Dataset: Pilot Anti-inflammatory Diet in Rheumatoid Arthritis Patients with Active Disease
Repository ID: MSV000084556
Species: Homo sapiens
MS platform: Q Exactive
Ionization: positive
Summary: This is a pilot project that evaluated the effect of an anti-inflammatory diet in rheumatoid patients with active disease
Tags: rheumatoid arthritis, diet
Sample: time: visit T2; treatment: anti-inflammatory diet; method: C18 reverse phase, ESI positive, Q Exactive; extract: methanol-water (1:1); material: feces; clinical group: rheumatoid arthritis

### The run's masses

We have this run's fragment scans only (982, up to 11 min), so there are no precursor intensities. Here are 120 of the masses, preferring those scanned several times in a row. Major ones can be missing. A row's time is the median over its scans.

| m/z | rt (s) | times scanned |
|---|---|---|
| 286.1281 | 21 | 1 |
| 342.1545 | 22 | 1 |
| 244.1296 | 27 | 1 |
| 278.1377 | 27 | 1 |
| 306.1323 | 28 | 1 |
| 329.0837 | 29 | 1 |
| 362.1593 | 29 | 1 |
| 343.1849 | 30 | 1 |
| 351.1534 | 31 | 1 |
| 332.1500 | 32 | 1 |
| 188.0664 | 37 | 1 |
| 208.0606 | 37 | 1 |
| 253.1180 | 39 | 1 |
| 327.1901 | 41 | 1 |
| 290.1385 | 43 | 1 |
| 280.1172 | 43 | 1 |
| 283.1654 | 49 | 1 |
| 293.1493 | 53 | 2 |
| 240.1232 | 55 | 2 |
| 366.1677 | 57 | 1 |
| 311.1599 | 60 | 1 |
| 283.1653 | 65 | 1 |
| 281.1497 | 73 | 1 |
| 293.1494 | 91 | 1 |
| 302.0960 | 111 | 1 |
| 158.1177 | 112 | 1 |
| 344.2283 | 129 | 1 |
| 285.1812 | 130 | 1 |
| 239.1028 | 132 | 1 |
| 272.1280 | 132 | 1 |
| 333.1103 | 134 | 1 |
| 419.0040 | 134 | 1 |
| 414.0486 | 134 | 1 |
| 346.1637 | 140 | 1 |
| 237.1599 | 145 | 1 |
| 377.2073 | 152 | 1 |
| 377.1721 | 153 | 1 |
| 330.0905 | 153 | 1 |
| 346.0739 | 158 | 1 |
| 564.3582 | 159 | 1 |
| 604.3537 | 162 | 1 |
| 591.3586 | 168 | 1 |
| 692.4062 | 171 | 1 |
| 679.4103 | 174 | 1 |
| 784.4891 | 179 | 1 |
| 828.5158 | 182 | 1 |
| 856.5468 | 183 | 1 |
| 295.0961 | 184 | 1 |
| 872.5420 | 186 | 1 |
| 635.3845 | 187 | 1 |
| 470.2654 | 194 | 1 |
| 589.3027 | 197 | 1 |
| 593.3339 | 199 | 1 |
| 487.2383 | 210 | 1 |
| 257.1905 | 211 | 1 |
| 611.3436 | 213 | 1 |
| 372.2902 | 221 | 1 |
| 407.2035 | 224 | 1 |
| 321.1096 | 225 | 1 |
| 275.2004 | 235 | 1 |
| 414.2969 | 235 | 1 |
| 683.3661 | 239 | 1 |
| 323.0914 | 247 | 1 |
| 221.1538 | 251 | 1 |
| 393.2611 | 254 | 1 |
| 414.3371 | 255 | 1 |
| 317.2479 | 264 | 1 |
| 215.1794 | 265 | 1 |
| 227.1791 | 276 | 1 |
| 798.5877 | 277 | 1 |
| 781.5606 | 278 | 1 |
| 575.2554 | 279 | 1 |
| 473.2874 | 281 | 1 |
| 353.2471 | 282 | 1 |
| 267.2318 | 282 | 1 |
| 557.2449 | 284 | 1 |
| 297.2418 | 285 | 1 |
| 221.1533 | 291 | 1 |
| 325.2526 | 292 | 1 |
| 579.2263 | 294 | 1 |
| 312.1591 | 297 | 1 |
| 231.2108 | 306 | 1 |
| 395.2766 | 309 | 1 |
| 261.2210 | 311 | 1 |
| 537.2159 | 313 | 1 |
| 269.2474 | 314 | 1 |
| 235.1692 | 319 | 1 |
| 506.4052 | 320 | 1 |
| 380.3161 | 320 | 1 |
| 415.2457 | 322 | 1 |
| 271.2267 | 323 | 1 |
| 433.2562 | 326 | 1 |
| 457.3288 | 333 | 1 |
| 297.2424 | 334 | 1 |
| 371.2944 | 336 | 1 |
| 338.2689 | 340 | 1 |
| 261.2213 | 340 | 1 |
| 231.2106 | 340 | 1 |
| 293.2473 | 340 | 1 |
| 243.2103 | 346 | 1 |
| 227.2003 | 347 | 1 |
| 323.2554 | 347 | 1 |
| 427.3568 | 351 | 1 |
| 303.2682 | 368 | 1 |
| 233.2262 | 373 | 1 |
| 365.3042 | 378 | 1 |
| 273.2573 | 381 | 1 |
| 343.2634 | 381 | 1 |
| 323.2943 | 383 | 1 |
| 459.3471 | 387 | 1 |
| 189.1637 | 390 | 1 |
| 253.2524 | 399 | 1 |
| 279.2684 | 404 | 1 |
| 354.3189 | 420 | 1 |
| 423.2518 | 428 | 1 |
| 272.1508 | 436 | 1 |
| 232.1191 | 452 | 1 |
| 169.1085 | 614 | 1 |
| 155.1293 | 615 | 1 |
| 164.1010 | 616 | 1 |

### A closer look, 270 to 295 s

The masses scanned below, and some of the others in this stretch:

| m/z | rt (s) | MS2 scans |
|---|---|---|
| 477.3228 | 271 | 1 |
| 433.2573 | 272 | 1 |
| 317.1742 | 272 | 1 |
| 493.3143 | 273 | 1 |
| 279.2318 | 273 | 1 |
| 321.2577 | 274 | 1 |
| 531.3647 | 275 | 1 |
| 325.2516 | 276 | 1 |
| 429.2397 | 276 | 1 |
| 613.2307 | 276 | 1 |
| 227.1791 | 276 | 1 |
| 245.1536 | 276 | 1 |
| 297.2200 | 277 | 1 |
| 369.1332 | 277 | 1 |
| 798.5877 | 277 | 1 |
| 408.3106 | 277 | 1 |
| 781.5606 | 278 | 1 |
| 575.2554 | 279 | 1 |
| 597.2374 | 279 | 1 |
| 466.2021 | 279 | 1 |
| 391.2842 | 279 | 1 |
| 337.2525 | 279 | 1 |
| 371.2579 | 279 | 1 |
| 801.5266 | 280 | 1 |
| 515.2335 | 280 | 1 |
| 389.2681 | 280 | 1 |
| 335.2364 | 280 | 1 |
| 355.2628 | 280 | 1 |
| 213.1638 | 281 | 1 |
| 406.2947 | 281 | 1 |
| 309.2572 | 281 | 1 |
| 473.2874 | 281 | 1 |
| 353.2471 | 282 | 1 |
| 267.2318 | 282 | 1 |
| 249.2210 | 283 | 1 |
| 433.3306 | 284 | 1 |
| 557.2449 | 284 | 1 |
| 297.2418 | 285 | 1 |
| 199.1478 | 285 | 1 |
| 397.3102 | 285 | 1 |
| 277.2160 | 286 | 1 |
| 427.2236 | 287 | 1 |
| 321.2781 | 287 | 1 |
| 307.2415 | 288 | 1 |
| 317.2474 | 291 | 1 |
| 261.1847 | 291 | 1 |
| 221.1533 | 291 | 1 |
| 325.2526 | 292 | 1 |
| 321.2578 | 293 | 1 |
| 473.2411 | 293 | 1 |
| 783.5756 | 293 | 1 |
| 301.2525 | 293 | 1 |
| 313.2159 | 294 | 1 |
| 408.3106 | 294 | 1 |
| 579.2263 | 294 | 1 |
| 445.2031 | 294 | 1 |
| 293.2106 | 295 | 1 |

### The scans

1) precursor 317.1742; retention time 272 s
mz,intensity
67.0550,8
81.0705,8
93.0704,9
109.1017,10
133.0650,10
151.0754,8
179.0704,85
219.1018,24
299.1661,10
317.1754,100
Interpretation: Composition C19H25O4+; not identified further.
Fragment ions: m/z 67.0550 C5H7+ | m/z 81.0705 C6H9+ | m/z 93.0704 C7H9+ | m/z 109.1017 C8H13+ | m/z 133.0650 C9H9O+ | m/z 151.0754 C9H11O2+ | m/z 179.0704 C10H11O3+ | m/z 219.1018 C13H15O3+ | m/z 317.1754 C19H25O4+ (precursor)

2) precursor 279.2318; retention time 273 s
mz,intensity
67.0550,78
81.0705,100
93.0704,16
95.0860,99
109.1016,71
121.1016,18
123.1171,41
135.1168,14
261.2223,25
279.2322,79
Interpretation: Composition C18H31O2+; not identified further. Class: Fatty Acyls.
Fragment ions: m/z 67.0550 C5H7+ | m/z 81.0705 C6H9+ | m/z 93.0704 C7H9+ | m/z 95.0860 C7H11+ | m/z 109.1016 C8H13+ | m/z 121.1016 C9H13+ | m/z 123.1171 C9H15+ | m/z 135.1168 C10H15+ | m/z 261.2223 C18H29O+ | m/z 279.2322 C18H31O2+ (precursor)

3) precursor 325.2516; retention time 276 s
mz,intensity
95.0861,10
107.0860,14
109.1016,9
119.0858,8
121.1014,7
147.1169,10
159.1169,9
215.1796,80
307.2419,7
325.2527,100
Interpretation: Composition C23H33O+; not identified further.
Fragment ions: m/z 95.0861 C7H11+ | m/z 107.0860 C8H11+ | m/z 109.1016 C8H13+ | m/z 119.0858 C9H11+ | m/z 121.1014 C9H13+ | m/z 147.1169 C11H15+ | m/z 159.1169 C12H15+ | m/z 215.1796 C16H23+ | m/z 307.2419 C23H31+ | m/z 325.2527 C23H33O+ (precursor)

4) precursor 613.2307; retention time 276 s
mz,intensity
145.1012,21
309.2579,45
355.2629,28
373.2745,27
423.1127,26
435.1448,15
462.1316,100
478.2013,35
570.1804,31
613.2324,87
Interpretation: Low-mass fragments fit 145.1012 C11H13+. Formula: undetermined. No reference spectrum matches.

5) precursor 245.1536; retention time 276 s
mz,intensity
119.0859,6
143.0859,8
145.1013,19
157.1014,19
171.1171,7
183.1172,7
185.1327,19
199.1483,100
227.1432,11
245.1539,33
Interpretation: C16H21O2+; most likely C16H20O2 as [M+H]+. No structure assigned.
Structure candidates for C16H20O2 [M+H]+, most likely first: 0.21 Fenestrel, CCC1C(c2ccccc2)=CCC(C(=O)O)C1C | 0.79 not listed
Fragment ions: m/z 119.0859 C9H11+ | m/z 143.0859 C11H11+ | m/z 145.1013 C11H13+ | m/z 157.1014 C12H13+ | m/z 171.1171 C13H15+ | m/z 183.1172 C14H15+ | m/z 185.1327 C14H17+ | m/z 199.1483 C15H19+ | m/z 227.1432 C16H19O+ | m/z 245.1539 C16H21O2+ (precursor)

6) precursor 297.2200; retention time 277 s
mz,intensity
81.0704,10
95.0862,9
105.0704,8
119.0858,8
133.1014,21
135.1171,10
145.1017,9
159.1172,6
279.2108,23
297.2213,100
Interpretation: Tentative composition C21H29O+.
Structure candidates for C21H28O [M+H]+, most likely first: 0.11 C#CC1(O)CCC2C3CC=C4C=CCCC4C3CCC21CC | 0.89 not listed
Fragment ions: m/z 81.0704 C6H9+ | m/z 95.0862 C7H11+ | m/z 105.0704 C8H9+ | m/z 119.0858 C9H11+ | m/z 133.1014 C10H13+ | m/z 135.1171 C10H15+ | m/z 145.1017 C11H13+ | m/z 159.1172 C12H15+ | m/z 279.2108 C21H27+ | m/z 297.2213 C21H29O+ (precursor)

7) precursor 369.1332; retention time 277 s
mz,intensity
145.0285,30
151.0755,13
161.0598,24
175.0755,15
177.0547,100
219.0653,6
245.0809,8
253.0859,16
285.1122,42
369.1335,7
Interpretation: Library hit: curcumin; C21H20O6; [M+H]+; COc1cc(C=CC(=O)CC(=O)C=Cc2ccc(O)c(OC)c2)ccc1O. The spectrum does not separate it from COc1ccc(C=CC(=O)CC(=O)C=Cc2cccc(O)c2OC)cc1O. Class: Phenylpropanoids and polyketides / Diarylheptanoids.
Fragment ions: m/z 145.0285 C9H5O2+ | m/z 151.0755 C9H11O2+ | m/z 161.0598 C10H9O2+ | m/z 175.0755 C11H11O2+ | m/z 177.0547 C10H9O3+ | m/z 219.0653 C12H11O4+ | m/z 245.0809 C14H13O4+ | m/z 253.0859 C16H13O3+ | m/z 285.1122 C17H17O4+ | m/z 369.1335 C21H21O6+ (precursor)

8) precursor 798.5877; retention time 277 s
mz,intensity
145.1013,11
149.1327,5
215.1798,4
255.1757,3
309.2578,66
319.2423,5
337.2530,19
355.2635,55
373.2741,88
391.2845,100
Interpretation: [2M+NH4]+ of C24H38O4; probably 12-Ketolithocholic acid, CC(CCC(=O)O)C1CCC2C3CCC4CC(O)CCC4(C)C3CC(=O)C12C or a near isomer. Class: Steroids and steroid derivatives. Another ion of the same compound would help confirm this.
Fragment ions: m/z 145.1013 C11H13+ | m/z 149.1327 C11H17+ | m/z 215.1798 C16H23+ | m/z 309.2578 C23H33+ | m/z 319.2423 C24H31+ | m/z 337.2530 C24H33O+ | m/z 355.2635 C24H35O2+ | m/z 373.2741 C24H37O3+ | m/z 391.2845 C24H39O4+

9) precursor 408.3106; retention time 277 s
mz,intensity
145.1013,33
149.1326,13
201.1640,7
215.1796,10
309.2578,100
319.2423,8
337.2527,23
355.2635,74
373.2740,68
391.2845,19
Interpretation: Elutes with scan 8, and the two masses fit one molecule, C24H38O4, as [2M+NH4]+ there and [M+NH4]+ here. Formula C24H38O4, ion [M+NH4]+. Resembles 12-Ketolithocholic acid (C1CC2CC(O)CCC2(C)C2CC(=O)C3(C)C(C(C)CCC(=O)O)CCC3C12) but not peak for peak; possibly an isomer. Compound class: Lipids and lipid-like molecules > Steroids and steroid derivatives.
Fragment ions: m/z 145.1013 C11H13+ | m/z 149.1326 C11H17+ | m/z 201.1640 C15H21+ | m/z 215.1796 C16H23+ | m/z 309.2578 C23H33+ | m/z 337.2527 C24H33O+ | m/z 355.2635 C24H35O2+ | m/z 373.2740 C24H37O3+ | m/z 391.2845 C24H39O4+

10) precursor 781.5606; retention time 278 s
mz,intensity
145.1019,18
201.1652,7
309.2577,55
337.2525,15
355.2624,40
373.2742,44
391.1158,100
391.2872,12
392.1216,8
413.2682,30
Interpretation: Appears at about the same time as scan 8, and together they fit one molecule, C24H38O4, as [2M+NH4]+ there and [2M+H]+ here. The ion is then C48H77O8+.
Fragment ions: m/z 145.1019 C11H13+ | m/z 201.1652 C15H21+ | m/z 309.2577 C23H33+ | m/z 337.2525 C24H33O+ | m/z 373.2742 C24H37O3+ | m/z 413.2682 C26H37O4+

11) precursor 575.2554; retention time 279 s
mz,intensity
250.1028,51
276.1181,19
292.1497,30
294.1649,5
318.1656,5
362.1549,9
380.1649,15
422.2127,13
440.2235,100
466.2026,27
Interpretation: [M+H]+ of C33H35FN2O6; probably para-Hydroxyatorvastatin, CC(C)c1c(C(=O)Nc2ccc(O)cc2)c(-c2ccccc2)c(-c2ccc(F)cc2)n1CCC(O)CC(O)CC(=O)O or a near isomer. Class: Pyrroles.
Structure candidates for C33H35FN2O6 [M+H]+, most likely first: 0.22 para-Hydroxyatorvastatin, CC(C)c1c(C(=O)Nc2ccc(O)cc2)c(-c2ccccc2)c(-c2ccc(F)cc2)n1CCC(O)CC(O)CC(=O)O | 0.22 ortho-Hydroxyatorvastatin, CC(C)c1c(C(=O)Nc2ccccc2O)c(-c2ccccc2)c(-c2ccc(F)cc2)n1CCC(O)CC(O)CC(=O)O | 0.03 CC(C)c1c(C(=O)Nc2cccc(O)c2)c(-c2ccccc2)c(-c2ccc(F)cc2)n1CCC(O)CC(O)CC(=O)O | 0.53 not listed
Fragment ions: m/z 250.1028 C17H13FN+ | m/z 276.1181 C19H15FN+ | m/z 292.1497 C20H19FN+ | m/z 294.1649 C20H21FN+ | m/z 318.1656 C22H21FN+ | m/z 380.1649 C26H22NO2+

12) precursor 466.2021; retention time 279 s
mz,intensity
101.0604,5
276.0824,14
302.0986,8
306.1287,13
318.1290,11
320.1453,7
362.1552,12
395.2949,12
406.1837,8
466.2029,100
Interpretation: C27H29FNO5+; most likely C27H28FNO5 as [M+H]+. No structure assigned.
Structure candidates, most likely first: 0.08 CC(C)c1c(C(=O)O)c(-c2ccccc2)c(-c2ccc(F)cc2)n1CCC1CC(O)CC(=O)O1 as [M+H]+ | 0.07 CC(C)n1c(CCC2CC(O)CC(=O)O2)c(-c2ccc(F)cc2)c(-c2ccccc2)c1C(=O)O as [M+H]+ | 0.07 CC(C)c1c2c(c(-c3ccc(F)cc3)n1CCC(O)CC(O)CC(=O)O)-c1ccccc1C2=O as [M+H]+ (in silico) | 0.04 CC(C)c1c(C(=O)O)c(-c2ccccc2)c(-c2ccc(F)cc2)n1CCC(O)CC(O)CC(=O)O as [M+H-H2O]+ | 0.74 not listed
Fragment ions: m/z 101.0604 C5H9O2+ | m/z 276.0824 C18H11FNO+ | m/z 302.0986 C20H13FNO+ | m/z 306.1287 C20H17FNO+ | m/z 320.1453 C21H19FNO+ | m/z 406.1837 C25H25FNO3+ | m/z 466.2029 C27H29FNO5+ (precursor)

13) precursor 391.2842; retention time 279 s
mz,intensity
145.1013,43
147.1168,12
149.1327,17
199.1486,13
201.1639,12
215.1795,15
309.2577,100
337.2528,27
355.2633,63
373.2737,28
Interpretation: Appears at about the same time as scan 8, and the two masses fit one molecule, C24H38O4, as [2M+NH4]+ there and [M+H]+ here. Neutral formula C24H38O4 ([M+H]+); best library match 12-Ketolithocholic acid, SMILES CC(CCC(=O)O)C1CCC2C3CCC4CC(O)CCC4(C)C3CC(=O)C12C. (Steroids and steroid derivatives).
Fragment ions: m/z 145.1013 C11H13+ | m/z 147.1168 C11H15+ | m/z 149.1327 C11H17+ | m/z 199.1486 C15H19+ | m/z 201.1639 C15H21+ | m/z 215.1795 C16H23+ | m/z 309.2577 C23H33+ | m/z 337.2528 C24H33O+ | m/z 355.2633 C24H35O2+ | m/z 373.2737 C24H37O3+

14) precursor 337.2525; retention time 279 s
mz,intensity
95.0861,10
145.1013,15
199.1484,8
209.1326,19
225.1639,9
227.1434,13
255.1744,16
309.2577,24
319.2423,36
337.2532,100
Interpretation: Composition C24H33O+; not identified further. Possibly formed in the source.
Fragment ions: m/z 95.0861 C7H11+ | m/z 145.1013 C11H13+ | m/z 199.1484 C15H19+ | m/z 209.1326 C16H17+ | m/z 225.1639 C17H21+ | m/z 227.1434 C16H19O+ | m/z 255.1744 C18H23O+ | m/z 309.2577 C23H33+ | m/z 319.2423 C24H31+ | m/z 337.2532 C24H33O+ (precursor)

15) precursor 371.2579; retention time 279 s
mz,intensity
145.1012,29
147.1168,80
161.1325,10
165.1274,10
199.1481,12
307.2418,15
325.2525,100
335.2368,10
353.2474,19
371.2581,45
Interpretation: Composition C24H35O3+; not identified further. Class: Steroids and steroid derivatives. Possibly formed in the source.
Fragment ions: m/z 145.1012 C11H13+ | m/z 147.1168 C11H15+ | m/z 161.1325 C12H17+ | m/z 165.1274 C11H17O+ | m/z 199.1481 C15H19+ | m/z 307.2418 C23H31+ | m/z 325.2525 C23H33O+ | m/z 335.2368 C24H31O+ | m/z 353.2474 C24H33O2+ | m/z 371.2581 C24H35O3+ (precursor)

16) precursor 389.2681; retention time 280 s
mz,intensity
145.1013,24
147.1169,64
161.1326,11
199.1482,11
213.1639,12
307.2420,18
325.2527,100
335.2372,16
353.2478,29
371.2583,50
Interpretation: Composition C24H37O4+; not identified further. Class: Steroids and steroid derivatives.
Fragment ions: m/z 145.1013 C11H13+ | m/z 147.1169 C11H15+ | m/z 161.1326 C12H17+ | m/z 199.1482 C15H19+ | m/z 213.1639 C16H21+ | m/z 307.2420 C23H31+ | m/z 325.2527 C23H33O+ | m/z 335.2372 C24H31O+ | m/z 353.2478 C24H33O2+ | m/z 371.2583 C24H35O3+

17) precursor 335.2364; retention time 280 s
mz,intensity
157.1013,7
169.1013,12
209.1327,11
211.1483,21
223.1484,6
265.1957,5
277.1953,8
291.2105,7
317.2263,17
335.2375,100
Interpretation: Composition C24H31O+; not identified further. Possibly formed in the source.
Fragment ions: m/z 157.1013 C12H13+ | m/z 169.1013 C13H13+ | m/z 209.1327 C16H17+ | m/z 211.1483 C16H19+ | m/z 223.1484 C17H19+ | m/z 265.1957 C20H25+ | m/z 277.1953 C21H25+ | m/z 291.2105 C22H27+ | m/z 317.2263 C24H29+ | m/z 335.2375 C24H31O+ (precursor)

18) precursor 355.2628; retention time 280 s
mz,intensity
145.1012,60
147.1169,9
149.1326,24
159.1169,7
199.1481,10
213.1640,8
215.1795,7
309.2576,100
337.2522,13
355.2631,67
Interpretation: Composition C24H35O2+; not identified further. Class: Steroids and steroid derivatives. Possibly formed in the source.
Fragment ions: m/z 145.1012 C11H13+ | m/z 147.1169 C11H15+ | m/z 149.1326 C11H17+ | m/z 159.1169 C12H15+ | m/z 199.1481 C15H19+ | m/z 213.1640 C16H21+ | m/z 215.1795 C16H23+ | m/z 309.2576 C23H33+ | m/z 337.2522 C24H33O+ | m/z 355.2631 C24H35O2+ (precursor)

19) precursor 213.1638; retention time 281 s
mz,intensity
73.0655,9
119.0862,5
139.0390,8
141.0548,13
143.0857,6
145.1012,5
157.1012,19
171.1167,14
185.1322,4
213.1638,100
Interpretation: Composition C16H21+; not identified further.
Fragment ions: m/z 119.0862 C9H11+ | m/z 143.0857 C11H11+ | m/z 145.1012 C11H13+ | m/z 157.1012 C12H13+ | m/z 171.1167 C13H15+ | m/z 185.1322 C14H17+ | m/z 213.1638 C16H21+ (precursor)

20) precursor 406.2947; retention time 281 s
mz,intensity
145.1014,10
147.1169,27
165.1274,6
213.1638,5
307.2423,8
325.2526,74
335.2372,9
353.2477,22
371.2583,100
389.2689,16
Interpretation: Composition C24H40NO4+; not identified further. Class: Steroids and steroid derivatives.
Fragment ions: m/z 145.1014 C11H13+ | m/z 147.1169 C11H15+ | m/z 165.1274 C11H17O+ | m/z 213.1638 C16H21+ | m/z 307.2423 C23H31+ | m/z 325.2526 C23H33O+ | m/z 335.2372 C24H31O+ | m/z 353.2477 C24H33O2+ | m/z 371.2583 C24H35O3+ | m/z 389.2689 C24H37O4+

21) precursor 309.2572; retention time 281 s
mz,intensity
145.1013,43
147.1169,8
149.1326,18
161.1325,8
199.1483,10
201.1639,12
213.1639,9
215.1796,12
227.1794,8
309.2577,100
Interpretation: Composition C23H33+; not identified further. Possibly formed in the source.
Fragment ions: m/z 145.1013 C11H13+ | m/z 147.1169 C11H15+ | m/z 149.1326 C11H17+ | m/z 161.1325 C12H17+ | m/z 199.1483 C15H19+ | m/z 201.1639 C15H21+ | m/z 213.1639 C16H21+ | m/z 215.1796 C16H23+ | m/z 227.1794 C17H23+ | m/z 309.2577 C23H33+ (precursor)

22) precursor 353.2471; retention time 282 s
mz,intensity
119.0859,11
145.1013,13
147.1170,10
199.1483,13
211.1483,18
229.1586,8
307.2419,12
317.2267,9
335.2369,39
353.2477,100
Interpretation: Composition C24H33O2+; not identified further. Class: Steroids and steroid derivatives. Possibly formed in the source.
Fragment ions: m/z 119.0859 C9H11+ | m/z 145.1013 C11H13+ | m/z 147.1170 C11H15+ | m/z 199.1483 C15H19+ | m/z 211.1483 C16H19+ | m/z 229.1586 C16H21O+ | m/z 307.2419 C23H31+ | m/z 317.2267 C24H29+ | m/z 335.2369 C24H31O+ | m/z 353.2477 C24H33O2+ (precursor)

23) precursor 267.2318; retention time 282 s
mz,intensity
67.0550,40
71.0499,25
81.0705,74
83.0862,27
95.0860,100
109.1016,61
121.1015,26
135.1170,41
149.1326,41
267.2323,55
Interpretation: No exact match. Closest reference: FA 20:2 ([M+H]+ 309.2788), shifted by -42.0470 (-C3H6). 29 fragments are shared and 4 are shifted. Likely C17H30O2, observed as [M+H]+. Likely change: C3H6 fewer (shorter chain). The link is tentative.
Fragment ions: m/z 67.0550 C5H7+ | m/z 81.0705 C6H9+ | m/z 83.0862 C6H11+ | m/z 95.0860 C7H11+ | m/z 109.1016 C8H13+ | m/z 121.1015 C9H13+ | m/z 135.1170 C10H15+ | m/z 149.1326 C11H17+ | m/z 267.2323 C17H31O2+ (precursor)

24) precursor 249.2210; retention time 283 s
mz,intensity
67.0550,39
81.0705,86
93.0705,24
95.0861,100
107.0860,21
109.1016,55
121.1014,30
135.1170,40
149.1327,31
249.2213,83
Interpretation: Appears at about the same time as scan 23, and the two masses fit one molecule, C17H30O2, as [M+H]+ there and [M+H-H2O]+ here. So this ion is probably C17H29O+.
Fragment ions: m/z 67.0550 C5H7+ | m/z 81.0705 C6H9+ | m/z 93.0705 C7H9+ | m/z 95.0861 C7H11+ | m/z 107.0860 C8H11+ | m/z 109.1016 C8H13+ | m/z 121.1014 C9H13+ | m/z 135.1170 C10H15+ | m/z 149.1327 C11H17+ | m/z 249.2213 C17H29O+ (precursor)

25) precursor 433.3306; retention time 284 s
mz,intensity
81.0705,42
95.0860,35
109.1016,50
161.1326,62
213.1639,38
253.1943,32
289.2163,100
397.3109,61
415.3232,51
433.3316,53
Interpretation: Composition C27H45O4+; not identified further.
Structure candidates for C27H44O4 [M+H]+, most likely first: 0.15 Calcitetrol, C=C1C(=CC=C2CCCC3(C)C2CCC3C(C)CCC(O)C(C)(C)O)CC(O)CC1O | 0.85 not listed
Fragment ions: m/z 81.0705 C6H9+ | m/z 95.0860 C7H11+ | m/z 109.1016 C8H13+ | m/z 161.1326 C12H17+ | m/z 213.1639 C16H21+ | m/z 289.2163 C19H29O2+ | m/z 397.3109 C27H41O2+ | m/z 415.3232 C27H43O3+ | m/z 433.3316 C27H45O4+ (precursor)

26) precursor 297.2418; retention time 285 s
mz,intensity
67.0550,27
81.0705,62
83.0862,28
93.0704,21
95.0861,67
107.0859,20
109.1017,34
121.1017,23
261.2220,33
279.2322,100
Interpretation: Composition C18H33O3+; not identified further.
Fragment ions: m/z 67.0550 C5H7+ | m/z 81.0705 C6H9+ | m/z 83.0862 C6H11+ | m/z 93.0704 C7H9+ | m/z 95.0861 C7H11+ | m/z 107.0859 C8H11+ | m/z 109.1017 C8H13+ | m/z 121.1017 C9H13+ | m/z 261.2220 C18H29O+ | m/z 279.2322 C18H31O2+

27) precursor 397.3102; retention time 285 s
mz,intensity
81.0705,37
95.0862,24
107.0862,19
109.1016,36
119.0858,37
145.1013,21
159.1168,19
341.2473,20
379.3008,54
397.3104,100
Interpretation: Composition C27H41O2+; not identified further. Class: Steroids and steroid derivatives.
Fragment ions: m/z 81.0705 C6H9+ | m/z 95.0862 C7H11+ | m/z 107.0862 C8H11+ | m/z 109.1016 C8H13+ | m/z 119.0858 C9H11+ | m/z 145.1013 C11H13+ | m/z 159.1168 C12H15+ | m/z 341.2473 C23H33O2+ | m/z 379.3008 C27H39O+ | m/z 397.3104 C27H41O2+ (precursor)

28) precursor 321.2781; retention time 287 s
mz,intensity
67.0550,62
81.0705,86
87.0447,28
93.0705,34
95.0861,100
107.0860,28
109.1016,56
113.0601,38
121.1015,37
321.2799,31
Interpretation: Composition C21H37O2+; not identified further.
Fragment ions: m/z 67.0550 C5H7+ | m/z 81.0705 C6H9+ | m/z 87.0447 C4H7O2+ | m/z 93.0705 C7H9+ | m/z 95.0861 C7H11+ | m/z 107.0860 C8H11+ | m/z 109.1016 C8H13+ | m/z 113.0601 C6H9O2+ | m/z 121.1015 C9H13+ | m/z 321.2799 C21H37O2+ (precursor)

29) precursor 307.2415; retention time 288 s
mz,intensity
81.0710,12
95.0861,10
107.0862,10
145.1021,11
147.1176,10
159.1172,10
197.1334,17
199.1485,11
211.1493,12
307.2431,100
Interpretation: Tentative composition C23H31+. Another ion of the same compound would help confirm this.
Fragment ions: m/z 81.0710 C6H9+ | m/z 95.0861 C7H11+ | m/z 107.0862 C8H11+ | m/z 145.1021 C11H13+ | m/z 147.1176 C11H15+ | m/z 159.1172 C12H15+ | m/z 197.1334 C15H17+ | m/z 199.1485 C15H19+ | m/z 211.1493 C16H19+ | m/z 307.2431 C23H31+ (precursor)

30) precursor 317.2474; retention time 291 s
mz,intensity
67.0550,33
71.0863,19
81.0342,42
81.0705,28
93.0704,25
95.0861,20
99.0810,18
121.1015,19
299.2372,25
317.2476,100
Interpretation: Composition C21H33O2+; not identified further.
Fragment ions: m/z 67.0550 C5H7+ | m/z 71.0863 C5H11+ | m/z 81.0342 C5H5O+ | m/z 81.0705 C6H9+ | m/z 93.0704 C7H9+ | m/z 95.0861 C7H11+ | m/z 99.0810 C6H11O+ | m/z 121.1015 C9H13+ | m/z 299.2372 C21H31O+ | m/z 317.2476 C21H33O2+ (precursor)

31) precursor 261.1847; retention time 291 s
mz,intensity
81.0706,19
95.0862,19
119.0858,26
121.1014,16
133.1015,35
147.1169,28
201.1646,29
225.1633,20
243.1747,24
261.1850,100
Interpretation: Composition C17H25O2+; not identified further. Possibly formed in the source.
Fragment ions: m/z 81.0706 C6H9+ | m/z 95.0862 C7H11+ | m/z 119.0858 C9H11+ | m/z 121.1014 C9H13+ | m/z 133.1015 C10H13+ | m/z 147.1169 C11H15+ | m/z 201.1646 C15H21+ | m/z 243.1747 C17H23O+ | m/z 261.1850 C17H25O2+ (precursor)

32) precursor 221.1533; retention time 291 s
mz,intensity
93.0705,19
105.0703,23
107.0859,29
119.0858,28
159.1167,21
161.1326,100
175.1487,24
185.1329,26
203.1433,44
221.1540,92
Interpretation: Composition C14H21O2+; not identified further.
Fragment ions: m/z 93.0705 C7H9+ | m/z 105.0703 C8H9+ | m/z 107.0859 C8H11+ | m/z 119.0858 C9H11+ | m/z 159.1167 C12H15+ | m/z 161.1326 C12H17+ | m/z 175.1487 C13H19+ | m/z 185.1329 C14H17+ | m/z 203.1433 C14H19O+ | m/z 221.1540 C14H21O2+ (precursor)

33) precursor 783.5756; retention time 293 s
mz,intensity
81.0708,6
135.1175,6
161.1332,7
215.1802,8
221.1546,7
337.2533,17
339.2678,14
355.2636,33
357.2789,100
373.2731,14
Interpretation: Tentative composition C48H79O8+.
Structure candidates for C48H78O8 [M+H]+, most likely first: 0.08 CC(CCC(=O)O)C1CCC2C3C(O)CC4CC(OC(=O)CCC(C)C5CCC6C7C(O)CC8CC(O)CCC8(C)C7CC(O)C56C)CCC4(C)C3CCC12C | 0.03 CC(CCC(=O)OC1CCC2(C)C(C1)CC(O)C1C2CC(O)C2(C)C(C(C)CCC(=O)O)CCC12)C1CCC2C3CCC4CC(O)CCC4(C)C3CC(O)C12C | 0.89 not listed
Fragment ions: m/z 81.0708 C6H9+ | m/z 135.1175 C10H15+ | m/z 161.1332 C12H17+ | m/z 215.1802 C16H23+ | m/z 221.1546 C14H21O2+ | m/z 337.2533 C24H33O+ | m/z 339.2678 C24H35O+ | m/z 355.2636 C24H35O2+ | m/z 357.2789 C24H37O2+

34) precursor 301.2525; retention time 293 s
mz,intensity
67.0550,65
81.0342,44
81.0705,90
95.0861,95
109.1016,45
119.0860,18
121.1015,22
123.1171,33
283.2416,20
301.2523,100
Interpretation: Composition C21H33O+; not identified further.
Fragment ions: m/z 67.0550 C5H7+ | m/z 81.0342 C5H5O+ | m/z 81.0705 C6H9+ | m/z 95.0861 C7H11+ | m/z 109.1016 C8H13+ | m/z 119.0860 C9H11+ | m/z 121.1015 C9H13+ | m/z 123.1171 C9H15+ | m/z 283.2416 C21H31+ | m/z 301.2523 C21H33O+ (precursor)

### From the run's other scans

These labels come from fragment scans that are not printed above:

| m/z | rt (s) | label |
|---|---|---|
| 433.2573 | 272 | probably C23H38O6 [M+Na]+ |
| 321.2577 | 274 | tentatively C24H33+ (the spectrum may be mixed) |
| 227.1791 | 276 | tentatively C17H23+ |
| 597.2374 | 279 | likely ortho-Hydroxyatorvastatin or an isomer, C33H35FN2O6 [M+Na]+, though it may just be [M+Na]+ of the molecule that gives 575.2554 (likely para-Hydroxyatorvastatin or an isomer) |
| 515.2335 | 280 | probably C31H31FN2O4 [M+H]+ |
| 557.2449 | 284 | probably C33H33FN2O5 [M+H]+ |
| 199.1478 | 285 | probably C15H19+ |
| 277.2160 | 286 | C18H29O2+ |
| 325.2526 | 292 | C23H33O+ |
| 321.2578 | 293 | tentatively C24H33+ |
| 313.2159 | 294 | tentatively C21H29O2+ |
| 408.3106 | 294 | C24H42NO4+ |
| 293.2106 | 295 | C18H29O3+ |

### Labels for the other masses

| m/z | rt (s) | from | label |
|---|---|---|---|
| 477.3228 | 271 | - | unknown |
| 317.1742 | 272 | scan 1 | C19H25O4+ |
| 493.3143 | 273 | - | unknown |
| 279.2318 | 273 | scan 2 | C18H31O2+ |
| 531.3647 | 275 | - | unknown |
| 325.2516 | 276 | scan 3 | C23H33O+ |
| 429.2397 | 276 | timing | probably [M+K]+ of the molecule that gives 391.2842 (putatively 12-Ketolithocholic acid) |
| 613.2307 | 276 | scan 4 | unknown |
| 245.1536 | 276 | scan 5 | probably C16H20O2 [M+H]+ |
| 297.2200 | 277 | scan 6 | tentatively C21H29O+ |
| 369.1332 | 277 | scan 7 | putatively curcumin or an isomer, C21H20O6 [M+H]+ |
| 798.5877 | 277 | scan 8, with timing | probably [2M+NH4]+ of the molecule that gives 391.2842 (putatively 12-Ketolithocholic acid) |
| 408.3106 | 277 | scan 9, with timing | probably [M+NH4]+ of the molecule that gives 391.2842 (putatively 12-Ketolithocholic acid) |
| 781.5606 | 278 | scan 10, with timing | probably [2M+H]+ of the molecule that gives 391.2842 (putatively 12-Ketolithocholic acid) |
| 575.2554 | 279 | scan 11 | likely para-Hydroxyatorvastatin or an isomer, C33H35FN2O6 [M+H]+ |
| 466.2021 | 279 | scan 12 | probably C27H28FNO5 [M+H]+ |
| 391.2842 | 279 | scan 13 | putatively 12-Ketolithocholic acid, C24H38O4 [M+H]+ |
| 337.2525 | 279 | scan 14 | C24H33O+ |
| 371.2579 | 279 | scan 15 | C24H35O3+ |
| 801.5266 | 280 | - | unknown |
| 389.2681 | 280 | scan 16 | C24H37O4+ |
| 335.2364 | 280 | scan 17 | C24H31O+ |
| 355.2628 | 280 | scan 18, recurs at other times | C24H35O2+ (perhaps background, or a peak's tail) |
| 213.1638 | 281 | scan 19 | C16H21+ |
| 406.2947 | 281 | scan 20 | C24H40NO4+ |
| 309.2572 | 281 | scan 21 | probably C23H33+ |
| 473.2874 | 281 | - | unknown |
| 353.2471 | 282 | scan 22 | C24H33O2+ |
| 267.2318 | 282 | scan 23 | probably C17H30O2 [M+H]+ |
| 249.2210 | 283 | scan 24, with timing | probably [M+H-H2O]+ of the molecule that gives 267.2318 (C17H30O2) |
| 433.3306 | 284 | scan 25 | C27H45O4+ |
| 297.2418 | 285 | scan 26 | C18H33O3+ |
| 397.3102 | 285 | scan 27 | C27H41O2+ |
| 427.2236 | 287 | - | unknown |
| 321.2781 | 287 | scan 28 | C21H37O2+ |
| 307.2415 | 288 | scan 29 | tentatively C23H31+ |
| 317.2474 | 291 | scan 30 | C21H33O2+ |
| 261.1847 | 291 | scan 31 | C17H25O2+ |
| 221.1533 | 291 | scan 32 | C14H21O2+ |
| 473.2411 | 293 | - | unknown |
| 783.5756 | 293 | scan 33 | tentatively C48H79O8+ |
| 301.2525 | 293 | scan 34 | C21H33O+ |
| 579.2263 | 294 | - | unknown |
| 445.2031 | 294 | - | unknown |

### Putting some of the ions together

- At 279 s, 5 masses probably come from one molecule, putatively 12-Ketolithocholic acid (C24H38O4): 391.2842 [M+H]+, 408.3106 [M+NH4]+, 429.2397 [M+K]+, 781.5606 [2M+H]+ and 798.5877 [2M+NH4]+.
- At 282 s, 2 masses probably come from one molecule, C17H30O2: 267.2318 [M+H]+ and 249.2210 [M+H-H2O]+.